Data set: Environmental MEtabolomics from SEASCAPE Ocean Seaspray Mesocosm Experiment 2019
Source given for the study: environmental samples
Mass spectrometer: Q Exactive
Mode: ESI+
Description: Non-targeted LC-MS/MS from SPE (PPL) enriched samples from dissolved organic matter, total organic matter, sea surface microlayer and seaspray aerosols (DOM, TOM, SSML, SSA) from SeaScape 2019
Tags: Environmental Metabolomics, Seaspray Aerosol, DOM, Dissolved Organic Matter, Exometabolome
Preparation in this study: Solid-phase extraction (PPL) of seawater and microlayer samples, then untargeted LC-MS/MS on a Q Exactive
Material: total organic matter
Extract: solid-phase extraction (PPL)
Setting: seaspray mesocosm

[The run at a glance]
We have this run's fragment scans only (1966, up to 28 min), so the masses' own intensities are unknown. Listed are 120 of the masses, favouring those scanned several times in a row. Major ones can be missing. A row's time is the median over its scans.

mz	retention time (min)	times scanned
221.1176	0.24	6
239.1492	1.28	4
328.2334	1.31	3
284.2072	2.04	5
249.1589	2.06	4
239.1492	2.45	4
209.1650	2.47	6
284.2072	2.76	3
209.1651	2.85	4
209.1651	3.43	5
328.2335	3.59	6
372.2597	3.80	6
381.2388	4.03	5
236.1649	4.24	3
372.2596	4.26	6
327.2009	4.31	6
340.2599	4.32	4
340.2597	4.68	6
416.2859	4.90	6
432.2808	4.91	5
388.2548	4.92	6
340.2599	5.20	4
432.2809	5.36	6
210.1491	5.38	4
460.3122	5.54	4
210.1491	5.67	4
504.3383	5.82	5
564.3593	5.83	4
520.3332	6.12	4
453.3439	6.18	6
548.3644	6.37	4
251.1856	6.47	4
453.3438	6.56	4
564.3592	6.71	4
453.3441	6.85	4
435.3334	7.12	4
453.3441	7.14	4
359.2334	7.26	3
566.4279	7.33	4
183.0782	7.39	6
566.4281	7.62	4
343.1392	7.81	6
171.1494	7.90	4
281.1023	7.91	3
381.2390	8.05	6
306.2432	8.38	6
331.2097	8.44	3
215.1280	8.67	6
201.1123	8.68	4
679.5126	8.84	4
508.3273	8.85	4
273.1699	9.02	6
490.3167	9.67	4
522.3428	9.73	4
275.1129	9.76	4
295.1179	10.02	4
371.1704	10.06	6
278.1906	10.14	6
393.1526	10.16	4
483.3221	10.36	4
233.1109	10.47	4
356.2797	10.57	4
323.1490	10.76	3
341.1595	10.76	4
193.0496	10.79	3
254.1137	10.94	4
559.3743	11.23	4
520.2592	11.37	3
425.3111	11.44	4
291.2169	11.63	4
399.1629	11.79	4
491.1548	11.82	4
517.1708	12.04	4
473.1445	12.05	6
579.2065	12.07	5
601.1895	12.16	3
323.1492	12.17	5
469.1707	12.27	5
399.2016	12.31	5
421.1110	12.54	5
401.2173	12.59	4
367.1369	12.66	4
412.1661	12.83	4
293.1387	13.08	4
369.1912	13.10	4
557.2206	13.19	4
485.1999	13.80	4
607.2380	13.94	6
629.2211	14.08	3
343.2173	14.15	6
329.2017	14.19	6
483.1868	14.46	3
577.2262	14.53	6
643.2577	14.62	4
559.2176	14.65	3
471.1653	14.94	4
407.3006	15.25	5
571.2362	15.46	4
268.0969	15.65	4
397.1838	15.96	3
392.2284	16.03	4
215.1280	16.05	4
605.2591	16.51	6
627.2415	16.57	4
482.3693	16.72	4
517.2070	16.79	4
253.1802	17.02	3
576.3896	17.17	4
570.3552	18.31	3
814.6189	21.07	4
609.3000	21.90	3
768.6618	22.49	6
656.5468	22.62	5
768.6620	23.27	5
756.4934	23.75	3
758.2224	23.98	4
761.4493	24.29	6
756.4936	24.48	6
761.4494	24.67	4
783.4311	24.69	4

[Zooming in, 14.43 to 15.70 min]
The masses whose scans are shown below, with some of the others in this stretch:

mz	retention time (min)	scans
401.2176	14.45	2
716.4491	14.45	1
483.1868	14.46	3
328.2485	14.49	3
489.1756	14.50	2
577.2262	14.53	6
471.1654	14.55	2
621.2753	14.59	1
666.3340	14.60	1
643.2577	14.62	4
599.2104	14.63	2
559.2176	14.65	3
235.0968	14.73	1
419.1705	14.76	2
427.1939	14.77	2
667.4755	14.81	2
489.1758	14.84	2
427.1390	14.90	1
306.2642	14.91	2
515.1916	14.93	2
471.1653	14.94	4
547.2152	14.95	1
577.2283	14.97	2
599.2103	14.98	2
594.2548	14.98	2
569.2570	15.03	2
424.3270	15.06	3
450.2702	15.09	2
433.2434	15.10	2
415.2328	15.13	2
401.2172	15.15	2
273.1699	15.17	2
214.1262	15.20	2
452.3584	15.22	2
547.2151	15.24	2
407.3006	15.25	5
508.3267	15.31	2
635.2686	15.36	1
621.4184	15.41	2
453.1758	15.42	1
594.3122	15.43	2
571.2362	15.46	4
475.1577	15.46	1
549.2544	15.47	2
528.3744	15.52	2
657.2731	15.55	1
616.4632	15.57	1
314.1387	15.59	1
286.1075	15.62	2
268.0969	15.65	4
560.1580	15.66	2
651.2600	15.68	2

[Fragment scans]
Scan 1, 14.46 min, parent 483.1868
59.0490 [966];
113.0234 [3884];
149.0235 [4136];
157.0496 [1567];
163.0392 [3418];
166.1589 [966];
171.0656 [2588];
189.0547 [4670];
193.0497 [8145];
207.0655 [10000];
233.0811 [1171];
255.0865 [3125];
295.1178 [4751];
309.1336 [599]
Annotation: Ion formula probably C23H31O11+. Estimated probability 0.82.
Annotated peaks: 59.0490 C3H7O+; 113.0234 C5H5O3+; 149.0235 C8H5O3+; 157.0496 C7H9O4+; 163.0392 C9H7O3+; 171.0656 C8H11O4+; 189.0547 C11H9O3+; 193.0497 C10H9O4+; 207.0655 C11H11O4+; 233.0811 C13H13O4+; 255.0865 C12H15O6+; 295.1178 C15H19O6+; 309.1336 C16H21O6+

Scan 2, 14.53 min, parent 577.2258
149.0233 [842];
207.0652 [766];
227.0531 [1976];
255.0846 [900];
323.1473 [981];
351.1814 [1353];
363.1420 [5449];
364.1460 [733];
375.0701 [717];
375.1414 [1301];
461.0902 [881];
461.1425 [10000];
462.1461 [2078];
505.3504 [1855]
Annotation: Ion C27H38NaO12+, likely [M+Na]+ of C27H38O12; structure open. Estimated probability 0.91.
Annotated peaks: 149.0233 C8H5O3+; 207.0652 C11H11O4+; 227.0531 C8H12NaO6+; 255.0846 C10H16NaO6+; 323.1473 C15H24NaO6+; 351.1814 C19H27O6+; 363.1420 C17H24NaO7+; 375.0701 C16H16NaO9+; 375.1414 C18H24NaO7+; 461.1425 C21H26NaO10+

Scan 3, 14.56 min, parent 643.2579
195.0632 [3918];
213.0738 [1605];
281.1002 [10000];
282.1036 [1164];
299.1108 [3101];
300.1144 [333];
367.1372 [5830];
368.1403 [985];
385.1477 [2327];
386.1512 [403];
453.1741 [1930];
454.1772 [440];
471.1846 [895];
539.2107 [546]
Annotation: [M+Na]+ of C28H44O15, probably CC(O)CC(=O)OC(C)CC(=O)OC(C)CC(=O)OC(C)CC(=O)OC(C)CC(=O)OC(C)CC(=O)OC(C)CC(=O)O. Estimated probability 0.80. Likely class: Carboxylic acids and derivatives.
Chance of each structure for C28H44O15 [M+Na]+: CC(O)CC(=O)OC(C)CC(=O)OC(C)CC(=O)OC(C)CC(=O)OC(C)CC(=O)OC(C)CC(=O)OC(C)CC(=O)O, p=0.80; something else, p=0.20
Annotated peaks: 195.0632 C8H12NaO4+; 213.0738 C8H14NaO5+; 281.1002 C12H18NaO6+; 299.1108 C12H20NaO7+; 367.1372 C16H24NaO8+; 385.1477 C16H26NaO9+; 453.1741 C20H30NaO10+; 471.1846 C20H32NaO11+; 539.2107 C24H36NaO12+

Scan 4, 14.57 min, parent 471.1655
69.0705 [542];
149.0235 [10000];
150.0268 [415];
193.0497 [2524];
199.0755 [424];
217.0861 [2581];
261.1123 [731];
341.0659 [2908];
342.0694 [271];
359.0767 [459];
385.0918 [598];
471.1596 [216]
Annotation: Ion formula probably C25H27O9+. This ion alone may not settle the call. Estimated probability 0.87.
Annotated peaks: 69.0705 C5H9+; 149.0235 C8H5O3+; 193.0497 C10H9O4+; 199.0755 C13H11O2+; 217.0861 C13H13O3+; 261.1123 C15H17O4+; 341.0659 C18H13O7+; 359.0767 C18H15O8+; 385.0918 C20H17O8+ loss of C5H10O

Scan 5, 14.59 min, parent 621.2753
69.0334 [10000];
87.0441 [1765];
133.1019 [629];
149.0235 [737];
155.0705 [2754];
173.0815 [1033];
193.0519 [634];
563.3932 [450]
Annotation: Appears at about the same time as scan 3, and the two masses fit one molecule, C28H44O15, as [M+Na]+ there and [M+H]+ here. So this ion is probably C28H45O15+.
Chance of each structure for C28H44O15 [M+H]+: CC(O)CC(=O)OC(C)CC(=O)OC(C)CC(=O)OC(C)CC(=O)OC(C)CC(=O)OC(C)CC(=O)OC(C)CC(=O)O, p=0.58; something else, p=0.42
Annotated peaks: 69.0334 C4H5O+; 87.0441 C4H7O2+; 133.1019 C10H13+; 149.0235 C8H5O3+; 155.0705 C8H11O3+; 173.0815 C8H13O4+

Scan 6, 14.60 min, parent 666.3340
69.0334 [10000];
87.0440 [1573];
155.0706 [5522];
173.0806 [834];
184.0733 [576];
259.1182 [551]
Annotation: Ion C30H52NO15+, likely [M+NH4]+ of C30H48O15; structure open. Estimated probability 0.95. Likely class: Carboxylic acids and derivatives.
Chance of each structure for C30H48O15 [M+NH4]+: CCOC(=O)CC(C)OC(=O)CC(C)OC(=O)CC(C)OC(=O)CC(C)OC(=O)CC(C)OC(=O)CC(C)OC(=O)CC(C)O (in silico), p=0.17; something else, p=0.83
Annotated peaks: 69.0334 C4H5O+; 87.0440 C4H7O2+; 155.0706 C8H11O3+; 173.0806 C8H13O4+; 259.1182 C12H19O6+

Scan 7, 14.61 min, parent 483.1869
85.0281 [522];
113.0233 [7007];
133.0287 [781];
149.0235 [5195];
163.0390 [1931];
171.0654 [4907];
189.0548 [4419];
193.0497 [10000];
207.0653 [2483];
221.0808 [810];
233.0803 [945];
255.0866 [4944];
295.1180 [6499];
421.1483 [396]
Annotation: Ion formula probably C23H31O11+. Estimated probability 0.82.
Annotated peaks: 85.0281 C4H5O2+; 113.0233 C5H5O3+; 133.0287 C8H5O2+; 149.0235 C8H5O3+; 163.0390 C9H7O3+; 171.0654 C8H11O4+; 189.0548 C11H9O3+; 193.0497 C10H9O4+; 207.0653 C11H11O4+; 221.0808 C12H13O4+; 233.0803 C13H13O4+; 255.0866 C12H15O6+; 295.1180 C15H19O6+

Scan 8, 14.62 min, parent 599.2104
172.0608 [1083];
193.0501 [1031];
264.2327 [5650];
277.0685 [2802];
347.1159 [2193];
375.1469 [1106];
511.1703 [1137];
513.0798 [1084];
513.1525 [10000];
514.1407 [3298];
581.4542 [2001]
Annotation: Ion formula probably C29H36NaO12+. A better scan would help confirm this.

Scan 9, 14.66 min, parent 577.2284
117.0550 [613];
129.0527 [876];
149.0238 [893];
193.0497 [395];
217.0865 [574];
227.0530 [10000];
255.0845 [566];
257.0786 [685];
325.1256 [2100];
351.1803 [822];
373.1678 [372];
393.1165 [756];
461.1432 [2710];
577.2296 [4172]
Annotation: Ion formula probably C27H38NaO12+. Estimated probability 0.51.
Annotated peaks: 117.0550 C5H9O3+; 129.0527 C4H10NaO3+; 149.0238 C8H5O3+; 217.0865 C13H13O3+; 227.0530 C8H12NaO6+; 255.0845 C10H16NaO6+; 257.0786 C13H14NaO4+; 325.1256 C14H22NaO7+; 351.1803 C19H27O6+; 393.1165 C17H22NaO9+; 461.1432 C21H26NaO10+; 577.2296 C27H38NaO12+ precursor

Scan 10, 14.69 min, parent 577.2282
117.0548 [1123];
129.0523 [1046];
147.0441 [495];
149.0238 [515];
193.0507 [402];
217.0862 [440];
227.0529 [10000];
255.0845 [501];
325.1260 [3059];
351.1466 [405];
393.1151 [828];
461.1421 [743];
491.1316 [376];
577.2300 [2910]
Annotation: Ion C27H38NaO12+, likely [M+Na]+ of C27H38O12; structure open. Estimated probability 0.90.
Annotated peaks: 117.0548 C5H9O3+; 129.0523 C4H10NaO3+; 147.0441 C9H7O2+; 149.0238 C8H5O3+; 217.0862 C13H13O3+; 227.0529 C8H12NaO6+; 255.0845 C10H16NaO6+; 325.1260 C14H22NaO7+; 393.1151 C17H22NaO9+; 461.1421 C21H26NaO10+; 577.2300 C27H38NaO12+ precursor

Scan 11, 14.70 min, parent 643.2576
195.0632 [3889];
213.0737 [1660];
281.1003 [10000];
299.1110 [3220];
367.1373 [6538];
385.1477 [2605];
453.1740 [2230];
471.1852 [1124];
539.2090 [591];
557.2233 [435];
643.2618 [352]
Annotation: [M+Na]+ of C28H44O15, probably CC(O)CC(=O)OC(C)CC(=O)OC(C)CC(=O)OC(C)CC(=O)OC(C)CC(=O)OC(C)CC(=O)OC(C)CC(=O)O. Estimated probability 0.80. Likely class: Carboxylic acids and derivatives.
Chance of each structure for C28H44O15 [M+Na]+: CC(O)CC(=O)OC(C)CC(=O)OC(C)CC(=O)OC(C)CC(=O)OC(C)CC(=O)OC(C)CC(=O)OC(C)CC(=O)O, p=0.80; something else, p=0.20
Annotated peaks: 195.0632 C8H12NaO4+; 213.0737 C8H14NaO5+; 281.1003 C12H18NaO6+; 299.1110 C12H20NaO7+; 367.1373 C16H24NaO8+; 385.1477 C16H26NaO9+; 453.1740 C20H30NaO10+; 539.2090 C24H36NaO12+; 557.2233 C26H37O13+; 643.2618 C28H44NaO15+ precursor

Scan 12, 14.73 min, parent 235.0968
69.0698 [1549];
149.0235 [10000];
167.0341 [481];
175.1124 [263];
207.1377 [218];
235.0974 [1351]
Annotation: Composition C13H15O4+; not identified further. Estimated probability 0.99.
Annotated peaks: 69.0698 C5H9+; 149.0235 C8H5O3+ loss of C5H10O; 167.0341 C8H7O4+ loss of C5H8; 235.0974 C13H15O4+ precursor

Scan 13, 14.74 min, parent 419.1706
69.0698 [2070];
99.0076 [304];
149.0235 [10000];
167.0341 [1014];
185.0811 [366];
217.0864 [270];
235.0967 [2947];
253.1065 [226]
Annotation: Ion formula probably C22H27O8+. Estimated probability 0.66.
Annotated peaks: 69.0698 C5H9+; 149.0235 C8H5O3+; 167.0341 C8H7O4+; 235.0967 C13H15O4+

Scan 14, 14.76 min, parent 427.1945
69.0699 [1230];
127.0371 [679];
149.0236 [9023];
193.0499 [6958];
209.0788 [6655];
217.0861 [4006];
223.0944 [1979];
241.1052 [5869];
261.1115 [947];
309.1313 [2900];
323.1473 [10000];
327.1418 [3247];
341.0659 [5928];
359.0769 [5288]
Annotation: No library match. Ranked ion formulas (unconfirmed): C19H32NaO9+ 0.22. By mass alone: 69.0699 C5H9+.

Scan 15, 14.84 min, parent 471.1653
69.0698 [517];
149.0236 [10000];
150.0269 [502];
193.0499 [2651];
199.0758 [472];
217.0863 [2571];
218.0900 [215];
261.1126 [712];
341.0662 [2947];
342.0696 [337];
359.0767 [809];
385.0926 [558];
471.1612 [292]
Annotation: Ion formula probably C25H27O9+. This ion alone may not settle the call. Estimated probability 0.83.
Annotated peaks: 69.0698 C5H9+; 149.0236 C8H5O3+; 193.0499 C10H9O4+; 199.0758 C13H11O2+; 217.0863 C13H13O3+; 261.1126 C15H17O4+; 341.0662 C18H13O7+; 359.0767 C18H15O8+; 385.0926 C20H17O8+ loss of C5H10O; 471.1612 C25H27O9+ precursor

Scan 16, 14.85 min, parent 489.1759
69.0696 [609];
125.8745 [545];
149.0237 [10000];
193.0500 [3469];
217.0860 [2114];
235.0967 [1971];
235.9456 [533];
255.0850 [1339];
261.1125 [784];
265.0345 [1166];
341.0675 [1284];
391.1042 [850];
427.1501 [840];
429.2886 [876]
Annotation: Ion C25H29O10+, likely [M+H]+ of C25H28O10; structure open. Estimated probability 0.88.
Annotated peaks: 69.0696 C5H9+; 149.0237 C8H5O3+; 193.0500 C10H9O4+; 217.0860 C13H13O3+; 235.0967 C13H15O4+; 261.1125 C15H17O4+; 265.0345 C12H9O7+

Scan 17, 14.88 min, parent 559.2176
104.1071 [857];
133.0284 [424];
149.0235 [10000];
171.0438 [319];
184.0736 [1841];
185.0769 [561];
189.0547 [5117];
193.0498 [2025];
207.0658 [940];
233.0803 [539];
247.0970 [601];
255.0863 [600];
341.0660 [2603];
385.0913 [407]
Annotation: Ion formula probably C29H35O11+. Estimated probability 0.68.
Annotated peaks: 133.0284 C8H5O2+; 149.0235 C8H5O3+; 189.0547 C11H9O3+; 193.0498 C10H9O4+; 207.0658 C11H11O4+; 233.0803 C13H13O4+; 247.0970 C14H15O4+; 255.0863 C12H15O6+; 341.0660 C18H13O7+; 385.0913 C20H17O8+

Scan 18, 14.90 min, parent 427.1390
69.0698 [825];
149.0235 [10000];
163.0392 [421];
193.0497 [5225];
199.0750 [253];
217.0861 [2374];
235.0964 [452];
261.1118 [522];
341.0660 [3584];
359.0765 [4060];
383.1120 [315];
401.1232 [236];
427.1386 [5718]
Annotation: Ion C23H23O8+, likely [M+H]+ of C23H22O8; structure open. Estimated probability 0.81.
Annotated peaks: 69.0698 C5H9+; 149.0235 C8H5O3+; 163.0392 C9H7O3+; 193.0497 C10H9O4+; 217.0861 C13H13O3+; 235.0964 C13H15O4+; 261.1118 C15H17O4+; 341.0660 C18H13O7+ loss of C5H10O; 359.0765 C18H15O8+ loss of C5H8; 427.1386 C23H23O8+ precursor

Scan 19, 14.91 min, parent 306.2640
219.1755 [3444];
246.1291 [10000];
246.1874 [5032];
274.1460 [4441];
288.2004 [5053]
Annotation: Ion formula probably C16H36NO4+. A better scan would help confirm this.

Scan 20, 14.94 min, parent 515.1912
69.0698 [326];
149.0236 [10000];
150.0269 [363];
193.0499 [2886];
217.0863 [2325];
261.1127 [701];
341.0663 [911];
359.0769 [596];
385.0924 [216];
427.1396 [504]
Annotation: Ion formula probably C27H31O10+. Estimated probability 0.57.
Annotated peaks: 149.0236 C8H5O3+; 193.0499 C10H9O4+; 217.0863 C13H13O3+; 261.1127 C15H17O4+; 341.0663 C18H13O7+; 359.0769 C18H15O8+; 427.1396 C23H23O8+ loss of C4H8O2

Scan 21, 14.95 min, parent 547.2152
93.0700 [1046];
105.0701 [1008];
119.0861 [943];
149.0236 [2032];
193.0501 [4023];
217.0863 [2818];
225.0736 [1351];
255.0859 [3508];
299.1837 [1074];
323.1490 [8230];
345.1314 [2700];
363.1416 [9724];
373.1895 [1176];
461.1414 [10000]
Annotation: Ion C26H36NaO11+, likely [M+Na]+ of C26H36O11; structure open. Estimated probability 0.89.
Annotated peaks: 93.0700 C7H9+; 105.0701 C8H9+; 119.0861 C9H11+; 149.0236 C8H5O3+; 193.0501 C10H9O4+; 217.0863 C13H13O3+; 225.0736 C9H14NaO5+; 255.0859 C12H15O6+; 299.1837 C14H28NaO5+; 323.1490 C17H23O6+; 345.1314 C17H22NaO6+; 363.1416 C17H24NaO7+; 461.1414 C21H26NaO10+ loss of C5H10O

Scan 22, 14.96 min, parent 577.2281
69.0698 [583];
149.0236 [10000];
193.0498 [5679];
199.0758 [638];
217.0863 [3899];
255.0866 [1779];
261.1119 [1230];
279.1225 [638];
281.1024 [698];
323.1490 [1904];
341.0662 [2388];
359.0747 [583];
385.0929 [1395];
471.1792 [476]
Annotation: Ion C29H37O12+, likely [M+H]+ of C29H36O12; structure open. Estimated probability 0.73.
Annotated peaks: 69.0698 C5H9+; 149.0236 C8H5O3+; 193.0498 C10H9O4+; 199.0758 C13H11O2+; 217.0863 C13H13O3+; 255.0866 C12H15O6+; 261.1119 C15H17O4+; 279.1225 C15H19O5+; 281.1024 C14H17O6+; 323.1490 C17H23O6+; 341.0662 C18H13O7+; 385.0929 C20H17O8+

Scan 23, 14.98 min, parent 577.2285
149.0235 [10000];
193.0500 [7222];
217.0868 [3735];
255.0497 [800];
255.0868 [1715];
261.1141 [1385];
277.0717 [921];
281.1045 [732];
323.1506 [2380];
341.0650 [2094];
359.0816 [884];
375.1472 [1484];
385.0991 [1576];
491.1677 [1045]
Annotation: Ion formula probably C29H37O12+. A better scan would help confirm this. Estimated probability 0.79.
Annotated peaks: 149.0235 C8H5O3+; 193.0500 C10H9O4+; 217.0868 C13H13O3+; 255.0497 C11H11O7+; 255.0868 C12H15O6+; 277.0717 C14H13O6+; 341.0650 C18H13O7+

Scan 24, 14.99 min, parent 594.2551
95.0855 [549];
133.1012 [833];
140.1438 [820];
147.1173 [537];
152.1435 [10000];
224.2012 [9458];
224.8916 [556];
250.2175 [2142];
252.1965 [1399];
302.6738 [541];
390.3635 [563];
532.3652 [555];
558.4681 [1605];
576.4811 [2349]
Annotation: Composition C29H40NO12+; not identified further. This ion alone may not settle the call. Estimated probability 0.93.
Annotated peaks: 95.0855 C7H11+; 133.1012 C10H13+; 147.1173 C11H15+; 152.1435 C10H18N+; 224.2012 C14H26NO+; 250.2175 C16H28NO+; 252.1965 C15H26NO2+

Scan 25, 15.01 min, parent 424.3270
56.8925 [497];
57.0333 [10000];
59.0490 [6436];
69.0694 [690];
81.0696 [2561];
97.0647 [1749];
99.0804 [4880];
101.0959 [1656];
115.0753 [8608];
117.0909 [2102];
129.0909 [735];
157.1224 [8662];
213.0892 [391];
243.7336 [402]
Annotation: Tentatively C=CCOCC(C)OCC(C)OCC(C)OCC(C)OCC(C)OCC(C)O (C21H42O7, [M+NH4]+). Estimated probability 0.62. Likely class: Organooxygen compounds.
Chance of each structure for C21H42O7 [M+NH4]+: C=CCOCC(C)OCC(C)OCC(C)OCC(C)OCC(C)OCC(C)O, p=0.62; C=CCOC(C)COC(C)COC(C)COC(C)COC(C)COC(C)CO (in silico), p=0.03; something else, p=0.35
Annotated peaks: 57.0333 C3H5O+; 59.0490 C3H7O+; 69.0694 C5H9+; 81.0696 C6H9+; 97.0647 C6H9O+; 99.0804 C6H11O+; 101.0959 C6H13O+; 115.0753 C6H11O2+; 117.0909 C6H13O2+; 129.0909 C7H13O2+; 157.1224 C9H17O2+

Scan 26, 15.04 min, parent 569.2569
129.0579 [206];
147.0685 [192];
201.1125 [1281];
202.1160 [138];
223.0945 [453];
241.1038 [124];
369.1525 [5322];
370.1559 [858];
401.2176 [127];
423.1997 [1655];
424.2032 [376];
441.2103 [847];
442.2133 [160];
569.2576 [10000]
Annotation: Ion C26H42NaO12+, likely [M+Na]+ of C26H42O12; structure open. Estimated probability 0.99. Likely class: Carboxylic acids and derivatives.
Annotated peaks: 201.1125 C10H17O4+; 223.0945 C10H16NaO4+; 369.1525 C16H26NaO8+; 423.1997 C20H32NaO8+; 441.2103 C20H34NaO9+; 569.2576 C26H42NaO12+ precursor

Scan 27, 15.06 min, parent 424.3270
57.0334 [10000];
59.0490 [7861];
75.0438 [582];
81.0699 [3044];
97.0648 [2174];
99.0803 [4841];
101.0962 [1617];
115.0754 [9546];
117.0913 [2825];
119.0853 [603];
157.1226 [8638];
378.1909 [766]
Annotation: Tentatively C=CCOCC(C)OCC(C)OCC(C)OCC(C)OCC(C)OCC(C)O (C21H42O7, [M+NH4]+). Estimated probability 0.62. Likely class: Organooxygen compounds.
Chance of each structure for C21H42O7 [M+NH4]+: C=CCOCC(C)OCC(C)OCC(C)OCC(C)OCC(C)OCC(C)O, p=0.62; C=CCOC(C)COC(C)COC(C)COC(C)COC(C)COC(C)CO (in silico), p=0.03; something else, p=0.35
Annotated peaks: 57.0334 C3H5O+; 59.0490 C3H7O+; 75.0438 C3H7O2+; 81.0699 C6H9+; 97.0648 C6H9O+; 99.0803 C6H11O+; 101.0962 C6H13O+; 115.0754 C6H11O2+; 117.0913 C6H13O2+; 119.0853 C9H11+; 157.1226 C9H17O2+

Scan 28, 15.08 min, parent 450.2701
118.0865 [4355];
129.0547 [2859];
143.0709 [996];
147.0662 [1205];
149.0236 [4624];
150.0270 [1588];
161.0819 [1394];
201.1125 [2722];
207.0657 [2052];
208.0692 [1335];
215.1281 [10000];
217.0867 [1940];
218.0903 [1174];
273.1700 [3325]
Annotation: Composition C21H40NO9+; not identified further. This ion alone may not settle the call. Estimated probability 0.96.
Annotated peaks: 129.0547 C6H9O3+; 143.0709 C7H11O3+; 147.0662 C6H11O4+; 149.0236 C8H5O3+; 161.0819 C7H13O4+; 201.1125 C10H17O4+; 207.0657 C11H11O4+; 215.1281 C11H19O4+; 217.0867 C13H13O3+; 273.1700 C14H25O5+

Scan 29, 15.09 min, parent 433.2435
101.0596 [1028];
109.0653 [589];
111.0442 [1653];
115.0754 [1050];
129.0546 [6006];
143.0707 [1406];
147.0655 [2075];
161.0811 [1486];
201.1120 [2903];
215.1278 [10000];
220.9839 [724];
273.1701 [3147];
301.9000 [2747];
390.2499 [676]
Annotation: Ion C21H37O9+, likely [M+H]+ of C21H36O9; structure open. Estimated probability 0.70.
Annotated peaks: 101.0596 C5H9O2+; 109.0653 C7H9O+; 111.0442 C6H7O2+; 115.0754 C6H11O2+; 129.0546 C6H9O3+; 143.0707 C7H11O3+; 147.0655 C6H11O4+; 161.0811 C7H13O4+; 201.1120 C10H17O4+; 215.1278 C11H19O4+; 273.1701 C14H25O5+

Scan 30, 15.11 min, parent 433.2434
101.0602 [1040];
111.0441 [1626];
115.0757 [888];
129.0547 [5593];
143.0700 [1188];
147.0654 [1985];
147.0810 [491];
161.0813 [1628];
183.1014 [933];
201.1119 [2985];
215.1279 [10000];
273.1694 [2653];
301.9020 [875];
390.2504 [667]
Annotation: Composition C21H37O9+; not identified further. Estimated probability 0.98.
Annotated peaks: 101.0602 C5H9O2+; 111.0441 C6H7O2+; 115.0757 C6H11O2+; 129.0547 C6H9O3+; 143.0700 C7H11O3+; 147.0654 C6H11O4+; 147.0810 C10H11O+; 161.0813 C7H13O4+; 183.1014 C10H15O3+; 201.1119 C10H17O4+; 215.1279 C11H19O4+; 273.1694 C14H25O5+

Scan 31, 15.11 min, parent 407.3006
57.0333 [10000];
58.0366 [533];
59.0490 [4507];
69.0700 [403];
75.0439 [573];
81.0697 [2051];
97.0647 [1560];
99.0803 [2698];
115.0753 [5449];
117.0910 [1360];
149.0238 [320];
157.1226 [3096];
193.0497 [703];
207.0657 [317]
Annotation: Tentatively C=CCOCC(C)OCC(C)OCC(C)OCC(C)OCC(C)OCC(C)O (C21H42O7, [M+H]+). Estimated probability 0.55. Likely class: Organooxygen compounds.
Chance of each structure for C21H42O7 [M+H]+: C=CCOCC(C)OCC(C)OCC(C)OCC(C)OCC(C)OCC(C)O, p=0.55; something else, p=0.45
Annotated peaks: 57.0333 C3H5O+; 59.0490 C3H7O+; 69.0700 C5H9+; 75.0439 C3H7O2+; 81.0697 C6H9+; 97.0647 C6H9O+; 99.0803 C6H11O+; 115.0753 C6H11O2+; 117.0910 C6H13O2+; 157.1226 C9H17O2+

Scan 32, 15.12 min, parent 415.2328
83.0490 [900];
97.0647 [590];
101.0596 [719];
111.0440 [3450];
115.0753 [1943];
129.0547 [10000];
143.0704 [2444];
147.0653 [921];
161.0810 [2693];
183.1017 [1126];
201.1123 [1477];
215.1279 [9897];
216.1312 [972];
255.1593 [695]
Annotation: Appears at about the same time as scan 29, and the two masses fit one molecule, C21H36O9, as [M+H]+ there and [M+H-H2O]+ here. The ion is then C21H35O8+.
Annotated peaks: 83.0490 C5H7O+; 97.0647 C6H9O+; 101.0596 C5H9O2+; 111.0440 C6H7O2+; 115.0753 C6H11O2+; 129.0547 C6H9O3+; 143.0704 C7H11O3+; 147.0653 C6H11O4+; 161.0810 C7H13O4+; 183.1017 C10H15O3+; 201.1123 C10H17O4+; 215.1279 C11H19O4+; 255.1593 C14H23O4+

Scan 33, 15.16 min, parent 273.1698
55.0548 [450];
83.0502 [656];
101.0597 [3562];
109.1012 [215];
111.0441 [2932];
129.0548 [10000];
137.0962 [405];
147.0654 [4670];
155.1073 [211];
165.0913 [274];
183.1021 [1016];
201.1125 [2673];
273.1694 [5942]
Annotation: Composition C14H25O5+; not identified further. Estimated probability 0.98.
Annotated peaks: 55.0548 C4H7+; 101.0597 C5H9O2+; 111.0441 C6H7O2+; 129.0548 C6H9O3+; 137.0962 C9H13O+; 147.0654 C6H11O4+; 183.1021 C10H15O3+ loss of C4H10O2; 201.1125 C10H17O4+ loss of C4H8O; 273.1694 C14H25O5+ precursor

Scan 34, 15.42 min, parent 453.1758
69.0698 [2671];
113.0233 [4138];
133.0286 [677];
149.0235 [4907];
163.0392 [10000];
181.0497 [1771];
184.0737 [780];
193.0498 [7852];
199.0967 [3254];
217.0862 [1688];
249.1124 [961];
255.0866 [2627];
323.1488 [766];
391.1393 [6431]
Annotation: Ion C22H29O10+, likely [M+H]+ of C22H28O10; structure open. Estimated probability 0.96.
Annotated peaks: 69.0698 C5H9+; 113.0233 C5H5O3+; 133.0286 C8H5O2+; 149.0235 C8H5O3+; 163.0392 C9H7O3+; 181.0497 C9H9O4+; 193.0498 C10H9O4+; 199.0967 C10H15O4+; 217.0862 C13H13O3+; 249.1124 C14H17O4+; 255.0866 C12H15O6+; 323.1488 C17H23O6+; 391.1393 C20H23O8+ loss of C2H6O2

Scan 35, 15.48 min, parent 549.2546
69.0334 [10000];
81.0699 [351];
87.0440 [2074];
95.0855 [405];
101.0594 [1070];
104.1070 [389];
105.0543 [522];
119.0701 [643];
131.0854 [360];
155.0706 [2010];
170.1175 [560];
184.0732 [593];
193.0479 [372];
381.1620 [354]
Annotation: Ion formula probably C25H41O13+. Estimated probability 0.80. Likely class: Carboxylic acids and derivatives.
Chance of each structure for C25H40O13 [M+H]+: COC(=O)CC(C)OC(=O)CC(C)OC(=O)CC(C)OC(=O)CC(C)OC(=O)CC(C)OC(=O)CC(C)O (in silico), p=0.17; something else, p=0.83
Annotated peaks: 69.0334 C4H5O+; 87.0440 C4H7O2+; 95.0855 C7H11+; 101.0594 C5H9O2+; 105.0543 C4H9O3+; 119.0701 C5H11O3+; 155.0706 C8H11O3+

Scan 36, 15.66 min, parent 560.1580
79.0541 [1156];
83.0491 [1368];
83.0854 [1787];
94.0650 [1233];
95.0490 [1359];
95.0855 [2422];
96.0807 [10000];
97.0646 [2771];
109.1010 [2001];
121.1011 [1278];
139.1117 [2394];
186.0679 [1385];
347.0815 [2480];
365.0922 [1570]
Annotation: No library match. Formula: undetermined. By mass alone: 139.1117 C9H15O+, 121.1011 C9H13+, 109.1010 C8H13+, 97.0646 C6H9O+, 96.0807 C6H10N+, 95.0855 C7H11+, 95.0490 C6H7O+, 94.0650 C6H8N+, 83.0854 C6H11+, 83.0491 C5H7O+, 79.0541 C6H7+.

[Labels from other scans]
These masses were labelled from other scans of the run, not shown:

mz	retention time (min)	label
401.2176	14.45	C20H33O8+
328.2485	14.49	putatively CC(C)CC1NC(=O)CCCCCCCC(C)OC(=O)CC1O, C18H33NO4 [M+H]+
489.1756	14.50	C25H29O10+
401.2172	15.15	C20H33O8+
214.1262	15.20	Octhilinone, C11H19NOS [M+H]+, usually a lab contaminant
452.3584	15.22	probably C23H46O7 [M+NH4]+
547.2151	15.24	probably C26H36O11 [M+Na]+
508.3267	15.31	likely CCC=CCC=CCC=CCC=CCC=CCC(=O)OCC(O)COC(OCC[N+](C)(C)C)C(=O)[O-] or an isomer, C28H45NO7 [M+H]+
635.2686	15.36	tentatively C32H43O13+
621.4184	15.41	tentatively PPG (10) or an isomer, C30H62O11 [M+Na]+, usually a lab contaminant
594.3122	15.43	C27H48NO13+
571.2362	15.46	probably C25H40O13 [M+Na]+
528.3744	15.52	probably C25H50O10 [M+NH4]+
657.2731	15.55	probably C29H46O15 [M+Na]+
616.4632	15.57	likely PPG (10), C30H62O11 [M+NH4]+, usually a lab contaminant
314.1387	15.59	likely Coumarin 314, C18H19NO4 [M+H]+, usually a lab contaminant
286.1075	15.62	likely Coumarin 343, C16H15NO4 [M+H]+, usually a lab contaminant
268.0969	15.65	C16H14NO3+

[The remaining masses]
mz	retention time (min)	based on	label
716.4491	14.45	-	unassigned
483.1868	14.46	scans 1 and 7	tentatively C23H31O11+
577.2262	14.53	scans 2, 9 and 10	probably C27H38O12 [M+Na]+
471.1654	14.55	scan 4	tentatively C25H27O9+
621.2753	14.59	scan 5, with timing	probably [M+H]+ of the molecule that gives 643.2577 (C28H44O15), usually a lab contaminant
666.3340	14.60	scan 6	probably C30H48O15 [M+NH4]+
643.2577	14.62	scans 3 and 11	likely CC(O)CC(=O)OC(C)CC(=O)OC(C)CC(=O)OC(C)CC(=O)OC(C)CC(=O)OC(C)CC(=O)OC(C)CC(=O)O, C28H44O15 [M+Na]+, usually a lab contaminant
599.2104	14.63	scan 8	tentatively C29H36NaO12+
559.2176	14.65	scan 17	tentatively C29H35O11+
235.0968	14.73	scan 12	C13H15O4+
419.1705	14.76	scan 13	tentatively C22H27O8+
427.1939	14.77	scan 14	unassigned
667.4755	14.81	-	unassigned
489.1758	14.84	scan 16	probably C25H28O10 [M+H]+
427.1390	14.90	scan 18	probably C23H22O8 [M+H]+
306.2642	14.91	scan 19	tentatively C16H36NO4+
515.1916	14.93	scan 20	tentatively C27H31O10+
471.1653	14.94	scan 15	tentatively C25H27O9+
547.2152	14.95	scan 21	probably C26H36O11 [M+Na]+
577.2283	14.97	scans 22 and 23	probably C29H36O12 [M+H]+
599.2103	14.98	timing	probably [M+Na]+ of the molecule that gives 577.2283 (C29H36O12)
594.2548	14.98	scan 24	probably C29H40NO12+
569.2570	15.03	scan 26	probably C26H42O12 [M+Na]+
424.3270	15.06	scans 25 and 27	tentatively C=CCOCC(C)OCC(C)OCC(C)OCC(C)OCC(C)OCC(C)O, C21H42O7 [M+NH4]+, usually a lab contaminant
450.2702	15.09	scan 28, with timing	probably [M+NH4]+ of the molecule that gives 433.2434 (C21H36O9)
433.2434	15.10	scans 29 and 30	probably C21H36O9 [M+H]+
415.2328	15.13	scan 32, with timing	probably [M+H-H2O]+ of the molecule that gives 433.2434 (C21H36O9)
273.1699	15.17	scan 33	C14H25O5+
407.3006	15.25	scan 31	tentatively C=CCOCC(C)OCC(C)OCC(C)OCC(C)OCC(C)OCC(C)O, C21H42O7 [M+H]+, usually a lab contaminant
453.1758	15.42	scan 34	probably C22H28O10 [M+H]+
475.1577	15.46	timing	probably [M+Na]+ of the molecule that gives 453.1758 (C22H28O10)
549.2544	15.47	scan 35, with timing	probably [M+H]+ of the molecule that gives 571.2362 (C25H40O13)
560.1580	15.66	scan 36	unassigned
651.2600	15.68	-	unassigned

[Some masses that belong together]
- At 14.62 min, 2 masses probably come from one molecule, likely CC(O)CC(=O)OC(C)CC(=O)OC(C)CC(=O)OC(C)CC(=O)OC(C)CC(=O)OC(C)CC(=O)OC(C)CC(=O)O (C28H44O15), usually a lab contaminant: 643.2577 [M+Na]+ and 621.2753 [M+H]+.
- At 14.97 min, 2 masses probably come from one molecule, C29H36O12: 577.2283 [M+H]+ and 599.2103 [M+Na]+.
- At 15.10 min, 3 masses probably come from one molecule, C21H36O9: 433.2434 [M+H]+, 450.2702 [M+NH4]+ and 415.2328 [M+H-H2O]+.
- At 15.42 min, 2 masses probably come from one molecule, C22H28O10: 453.1758 [M+H]+ and 475.1577 [M+Na]+.
- At 15.46 min, 2 masses probably come from one molecule, C25H40O13: 571.2362 [M+Na]+ and 549.2544 [M+H]+.